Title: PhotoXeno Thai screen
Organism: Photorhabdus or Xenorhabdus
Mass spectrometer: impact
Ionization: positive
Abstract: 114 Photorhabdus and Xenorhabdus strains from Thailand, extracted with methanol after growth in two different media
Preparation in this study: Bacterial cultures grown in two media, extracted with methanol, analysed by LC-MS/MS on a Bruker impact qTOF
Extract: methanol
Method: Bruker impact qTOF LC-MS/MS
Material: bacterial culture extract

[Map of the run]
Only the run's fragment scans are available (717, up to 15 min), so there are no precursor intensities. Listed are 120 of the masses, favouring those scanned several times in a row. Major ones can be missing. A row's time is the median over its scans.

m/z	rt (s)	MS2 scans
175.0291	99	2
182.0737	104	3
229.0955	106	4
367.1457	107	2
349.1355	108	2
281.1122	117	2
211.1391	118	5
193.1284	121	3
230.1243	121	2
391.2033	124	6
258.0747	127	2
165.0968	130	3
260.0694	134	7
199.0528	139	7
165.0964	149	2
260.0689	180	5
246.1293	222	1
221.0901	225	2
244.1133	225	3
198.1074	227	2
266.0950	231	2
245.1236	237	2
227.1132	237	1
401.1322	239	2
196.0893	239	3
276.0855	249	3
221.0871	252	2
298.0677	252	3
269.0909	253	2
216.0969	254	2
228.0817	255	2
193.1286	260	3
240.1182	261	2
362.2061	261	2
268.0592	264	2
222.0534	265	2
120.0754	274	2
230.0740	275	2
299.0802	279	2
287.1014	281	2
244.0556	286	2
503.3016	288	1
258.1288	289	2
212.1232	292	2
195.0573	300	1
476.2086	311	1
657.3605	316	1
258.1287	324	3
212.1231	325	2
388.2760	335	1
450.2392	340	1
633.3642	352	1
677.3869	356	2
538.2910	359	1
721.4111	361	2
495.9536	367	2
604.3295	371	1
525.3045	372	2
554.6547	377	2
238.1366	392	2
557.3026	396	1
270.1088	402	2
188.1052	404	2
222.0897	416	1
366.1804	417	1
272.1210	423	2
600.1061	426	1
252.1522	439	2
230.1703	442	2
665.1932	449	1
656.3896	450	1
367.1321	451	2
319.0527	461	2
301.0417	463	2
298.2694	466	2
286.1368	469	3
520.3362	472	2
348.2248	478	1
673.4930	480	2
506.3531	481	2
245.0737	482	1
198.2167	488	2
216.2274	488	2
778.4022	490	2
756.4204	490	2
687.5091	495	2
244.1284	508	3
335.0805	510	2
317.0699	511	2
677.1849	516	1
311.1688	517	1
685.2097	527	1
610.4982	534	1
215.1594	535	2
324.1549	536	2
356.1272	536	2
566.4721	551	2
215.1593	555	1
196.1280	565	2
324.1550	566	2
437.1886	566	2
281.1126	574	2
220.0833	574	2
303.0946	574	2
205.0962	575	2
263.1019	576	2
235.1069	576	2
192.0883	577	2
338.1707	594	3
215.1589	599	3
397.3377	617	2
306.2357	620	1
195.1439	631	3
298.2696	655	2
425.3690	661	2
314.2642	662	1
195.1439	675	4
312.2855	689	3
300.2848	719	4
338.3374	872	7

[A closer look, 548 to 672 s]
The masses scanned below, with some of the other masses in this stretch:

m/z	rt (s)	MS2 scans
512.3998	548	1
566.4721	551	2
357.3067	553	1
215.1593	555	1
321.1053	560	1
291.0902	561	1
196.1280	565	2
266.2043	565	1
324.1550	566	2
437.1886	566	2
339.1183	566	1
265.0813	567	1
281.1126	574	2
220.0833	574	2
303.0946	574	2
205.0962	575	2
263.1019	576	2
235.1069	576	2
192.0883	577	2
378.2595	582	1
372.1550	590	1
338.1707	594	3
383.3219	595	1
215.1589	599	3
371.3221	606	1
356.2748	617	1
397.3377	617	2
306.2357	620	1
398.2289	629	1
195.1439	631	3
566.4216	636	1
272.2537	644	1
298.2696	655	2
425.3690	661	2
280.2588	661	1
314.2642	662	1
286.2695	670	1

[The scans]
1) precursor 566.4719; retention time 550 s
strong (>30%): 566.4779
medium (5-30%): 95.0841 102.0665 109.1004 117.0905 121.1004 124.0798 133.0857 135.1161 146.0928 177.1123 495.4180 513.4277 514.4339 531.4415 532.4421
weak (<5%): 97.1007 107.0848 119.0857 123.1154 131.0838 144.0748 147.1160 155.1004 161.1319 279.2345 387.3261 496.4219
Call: C34H64NO5+; most likely C34H60O5 as [M+NH4]+. No structure assigned.
Peaks:
- 566.4779 C34H64NO5+ (precursor)
- 531.4415 C34H59O4+ loss of H2O + NH3
- 513.4277 C34H57O3+ loss of 2 H2O + NH3
- 495.4180 C34H55O2+
- 161.1319 C12H17+
- 147.1160 C11H15+
- 135.1161 C10H15+
- 131.0838 C10H11+
- 123.1154 C9H15+
- 121.1004 C9H13+
- 119.0857 C9H11+
- 117.0905 C6H13O2+
- 109.1004 C8H13+
- 107.0848 C8H11+
- 97.1007 C7H13+
- 95.0841 C7H11+

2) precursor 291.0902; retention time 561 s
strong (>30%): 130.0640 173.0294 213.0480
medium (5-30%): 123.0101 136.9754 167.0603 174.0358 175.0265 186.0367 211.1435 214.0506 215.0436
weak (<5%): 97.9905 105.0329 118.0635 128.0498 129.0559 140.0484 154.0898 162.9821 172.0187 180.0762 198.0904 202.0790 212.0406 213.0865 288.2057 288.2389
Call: C18H15N2S+; most likely C18H14N2S as [M+H]+. No structure assigned.
Chance of each structure for C18H14N2S [M+H]+:
- 2-benzyl-4-(1H-indol-3-yl)-1,3-thiazole, c1ccc(Cc2nc(-c3c[nH]c4ccccc34)cs2)cc1 44%
- other 56%
Peaks:
- 213.0480 C12H9N2S+ loss of C6H6
- 186.0367 C11H8NS+ loss of C7H7N
- 167.0603 C11H7N2+ loss of C7H8S
- 140.0484 C10H6N+ loss of C8H9NS
- 130.0640 C9H8N+ loss of C9H7NS
- 118.0635 C8H8N+ loss of C10H7NS

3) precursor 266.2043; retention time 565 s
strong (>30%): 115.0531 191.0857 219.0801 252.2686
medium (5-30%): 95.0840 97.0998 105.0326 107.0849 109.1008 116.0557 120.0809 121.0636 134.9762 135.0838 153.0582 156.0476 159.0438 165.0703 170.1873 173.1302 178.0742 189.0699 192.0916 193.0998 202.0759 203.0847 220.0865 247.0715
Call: By mass alone: 170.1873 C11H24N+.

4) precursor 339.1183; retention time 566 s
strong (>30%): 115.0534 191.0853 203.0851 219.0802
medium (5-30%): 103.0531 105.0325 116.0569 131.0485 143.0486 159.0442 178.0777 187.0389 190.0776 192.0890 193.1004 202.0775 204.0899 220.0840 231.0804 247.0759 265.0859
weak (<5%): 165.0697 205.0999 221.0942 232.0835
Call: C20H19O5+; most likely C20H18O5 as [M+H]+. No structure assigned.
Peaks:
- 265.0859 C17H13O3+ loss of C3H6O2
- 247.0759 C17H11O2+ loss of C3H8O3
- 231.0804 C17H11O+ loss of C3H8O4
- 219.0802 C16H11O+ loss of C4H8O4
- 205.0999 C16H13+ loss of C4H6O5
- 203.0851 C16H11+ loss of C4H8O5
- 193.1004 C15H13+ loss of C5H6O5
- 191.0853 C15H11+ loss of C5H8O5
- 187.0389 C11H7O3+ loss of C9H12O2
- 159.0442 C10H7O2+ loss of C10H12O3
- 143.0486 C10H7O+ loss of C10H12O4
- 131.0485 C9H7O+
- 115.0534 C9H7+
- 105.0325 C7H5O+
- 103.0531 C8H7+

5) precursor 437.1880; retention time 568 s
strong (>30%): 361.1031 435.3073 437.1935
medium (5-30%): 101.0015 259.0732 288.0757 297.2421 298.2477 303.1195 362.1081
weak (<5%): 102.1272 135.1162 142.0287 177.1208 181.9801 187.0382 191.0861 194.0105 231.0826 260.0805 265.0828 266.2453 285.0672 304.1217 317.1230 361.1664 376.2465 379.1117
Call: The ion is C24H30NaO6+. A better scan would help confirm this. Much of the strong signal is not assigned to this ion.

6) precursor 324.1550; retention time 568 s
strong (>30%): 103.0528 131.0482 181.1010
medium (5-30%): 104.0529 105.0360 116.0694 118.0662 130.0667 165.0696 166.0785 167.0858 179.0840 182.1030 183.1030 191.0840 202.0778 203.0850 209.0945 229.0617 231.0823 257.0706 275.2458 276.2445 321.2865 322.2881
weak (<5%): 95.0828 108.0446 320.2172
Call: By mass alone: 116.0694 C5H10NO2+. Tentative formulas, best first: C20H22NO3+, score 0.32.

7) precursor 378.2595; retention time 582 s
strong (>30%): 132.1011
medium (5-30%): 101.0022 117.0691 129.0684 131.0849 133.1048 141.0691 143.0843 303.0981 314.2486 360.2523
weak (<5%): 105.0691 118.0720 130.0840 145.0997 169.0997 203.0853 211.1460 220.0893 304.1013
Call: C22H36NO4+; most likely C22H35NO4 as [M+H]+. No structure assigned.
Peaks:
- 360.2523 C22H34NO3+ loss of H2O
- 314.2486 C21H32NO+ loss of CH2O2 + H2O
- 143.0843 C11H11+
- 141.0691 C11H9+
- 132.1011 C6H14NO2+
- 131.0849 C10H11+
- 130.0840 C6H12NO2+
- 129.0684 C10H9+
- 117.0691 C9H9+

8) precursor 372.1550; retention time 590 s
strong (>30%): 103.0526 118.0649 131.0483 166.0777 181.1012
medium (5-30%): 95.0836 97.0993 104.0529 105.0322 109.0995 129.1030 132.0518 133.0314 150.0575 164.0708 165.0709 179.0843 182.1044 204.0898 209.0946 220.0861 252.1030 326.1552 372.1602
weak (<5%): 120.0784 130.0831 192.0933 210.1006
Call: Tentative formulas, best first: C17H27NO6P+, score 0.51. Under C17H27NO6P+: assigned product ions: 252.1030 C16H14NO2+, 181.1012 C14H13+, 179.0843 C14H11+, 165.0709 C13H9+, 164.0708 C9H10NO2+, 131.0483 C9H7O+, 120.0784 C8H10N+, 118.0649 C8H8N+, 109.0995 C8H13+, 105.0322 C7H5O+, 103.0526 C8H7+, 97.0993 C7H13+, 95.0836 C7H11+.

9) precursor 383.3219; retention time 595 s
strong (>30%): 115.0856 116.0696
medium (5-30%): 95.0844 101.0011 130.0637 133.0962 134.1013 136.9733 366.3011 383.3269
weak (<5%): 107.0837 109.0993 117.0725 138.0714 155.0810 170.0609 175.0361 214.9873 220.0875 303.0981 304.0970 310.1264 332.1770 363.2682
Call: C22H43N2O3+; most likely C22H42N2O3 as [M+H]+. No structure assigned.
Peaks:
- 383.3269 C22H43N2O3+ (precursor)
- 366.3011 C22H40NO3+ loss of NH3
- 155.0810 C7H11N2O2+
- 130.0637 C9H8N+
- 116.0696 C5H10NO2+
- 115.0856 C5H11N2O+
- 107.0837 C8H11+
- 95.0844 C7H11+

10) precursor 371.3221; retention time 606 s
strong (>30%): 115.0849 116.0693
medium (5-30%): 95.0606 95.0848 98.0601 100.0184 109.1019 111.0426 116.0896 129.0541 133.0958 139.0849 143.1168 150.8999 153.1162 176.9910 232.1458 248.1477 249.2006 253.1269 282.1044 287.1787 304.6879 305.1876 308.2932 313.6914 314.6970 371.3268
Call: Tentative composition C21H43N2O3+.
Peaks:
- 371.3268 C21H43N2O3+ (precursor)
- 308.2932 C20H38NO+ loss of CH5NO2
- 143.1168 C7H15N2O+
- 139.0849 C7H11N2O+
- 129.0541 C6H9O3+
- 116.0693 C5H10NO2+
- 115.0849 C5H11N2O+
- 111.0426 C6H7O2+
- 109.1019 C8H13+
- 98.0601 C5H8NO+
- 95.0848 C7H11+
- 95.0606 C5H7N2+

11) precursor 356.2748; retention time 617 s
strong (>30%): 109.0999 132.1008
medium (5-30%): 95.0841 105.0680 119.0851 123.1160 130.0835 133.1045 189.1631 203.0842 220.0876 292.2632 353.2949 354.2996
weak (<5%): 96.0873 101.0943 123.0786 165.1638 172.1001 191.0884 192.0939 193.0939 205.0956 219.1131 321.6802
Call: C20H38NO4+; most likely C20H37NO4 as [M+H]+. No structure assigned. Class: Carboxylic acids and derivatives.
Peaks:
- 292.2632 C19H34NO+ loss of CH2O2 + H2O
- 189.1631 C14H21+
- 132.1008 C6H14NO2+
- 123.1160 C9H15+
- 123.0786 C8H11O+
- 119.0851 C9H11+
- 109.0999 C8H13+
- 105.0680 C8H9+
- 95.0841 C7H11+

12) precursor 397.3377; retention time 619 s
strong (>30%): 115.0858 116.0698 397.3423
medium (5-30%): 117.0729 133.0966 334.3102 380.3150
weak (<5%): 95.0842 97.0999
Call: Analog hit: FA 20:1 amide of ornithine | [M+H]+ | delta -28.0313 | -C2H4. 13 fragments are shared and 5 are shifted. Formula C23H44N2O3, [M+H]+. Likely change: C2H4 fewer (chain two carbons shorter).
Peaks:
- 397.3423 C23H45N2O3+ (precursor)
- 380.3150 C23H42NO3+ loss of NH3
- 334.3102 C22H40NO+ loss of CH5NO2
- 116.0698 C5H10NO2+
- 115.0858 C5H11N2O+
- 97.0999 C7H13+
- 95.0842 C7H11+

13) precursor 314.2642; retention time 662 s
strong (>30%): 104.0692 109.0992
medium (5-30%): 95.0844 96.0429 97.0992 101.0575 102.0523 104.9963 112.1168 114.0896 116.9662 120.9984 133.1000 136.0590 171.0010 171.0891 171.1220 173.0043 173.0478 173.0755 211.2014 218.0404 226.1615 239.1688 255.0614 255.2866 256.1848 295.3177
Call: By mass alone: 104.0692 C4H10NO2+, 97.0992 C7H13+. Tentative formulas, best first: C18H36NO3+, score 0.19.

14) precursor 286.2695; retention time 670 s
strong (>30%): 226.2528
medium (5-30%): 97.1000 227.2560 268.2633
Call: C17H36NO2+; most likely C17H35NO2 as [M+H]+. No structure assigned.
Peaks:
- 268.2633 C17H34NO+ loss of H2O
- 226.2528 C15H32N+ loss of C2H4O2
- 97.1000 C7H13+ loss of C10H23NO2

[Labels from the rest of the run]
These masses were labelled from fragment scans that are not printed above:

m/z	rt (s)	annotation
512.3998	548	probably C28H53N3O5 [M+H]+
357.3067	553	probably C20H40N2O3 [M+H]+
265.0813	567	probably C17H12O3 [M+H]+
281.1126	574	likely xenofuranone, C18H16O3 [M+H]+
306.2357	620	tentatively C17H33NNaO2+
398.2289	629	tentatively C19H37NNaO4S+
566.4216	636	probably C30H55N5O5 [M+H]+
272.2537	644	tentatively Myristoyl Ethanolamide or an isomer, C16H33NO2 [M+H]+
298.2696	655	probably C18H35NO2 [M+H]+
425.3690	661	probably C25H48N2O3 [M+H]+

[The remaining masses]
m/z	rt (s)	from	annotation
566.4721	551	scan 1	probably C34H60O5 [M+NH4]+
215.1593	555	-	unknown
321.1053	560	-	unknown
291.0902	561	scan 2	probably C18H14N2S [M+H]+
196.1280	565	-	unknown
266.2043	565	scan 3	unknown
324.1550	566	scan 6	unknown
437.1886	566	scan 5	probably C24H30NaO6+ (the spectrum may be mixed)
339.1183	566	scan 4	probably C20H18O5 [M+H]+
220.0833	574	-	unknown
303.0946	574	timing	probably [M+Na]+ of the molecule that gives 281.1126 (likely xenofuranone)
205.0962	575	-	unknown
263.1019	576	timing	probably [M+H-H2O]+ of the molecule that gives 281.1126 (likely xenofuranone)
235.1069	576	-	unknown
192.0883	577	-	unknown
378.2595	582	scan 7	probably C22H35NO4 [M+H]+
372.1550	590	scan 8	unknown
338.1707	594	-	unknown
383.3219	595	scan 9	probably C22H42N2O3 [M+H]+
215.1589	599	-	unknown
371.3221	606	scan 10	tentatively C21H43N2O3+
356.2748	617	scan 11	probably C20H37NO4 [M+H]+
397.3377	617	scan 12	probably C23H44N2O3 [M+H]+
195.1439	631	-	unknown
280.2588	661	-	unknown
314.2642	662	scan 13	unknown
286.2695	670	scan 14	probably C17H35NO2 [M+H]+

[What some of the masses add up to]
- At 574 s, 3 masses probably come from one molecule, likely xenofuranone (C18H16O3): 281.1126 [M+H]+, 303.0946 [M+Na]+ and 263.1019 [M+H-H2O]+.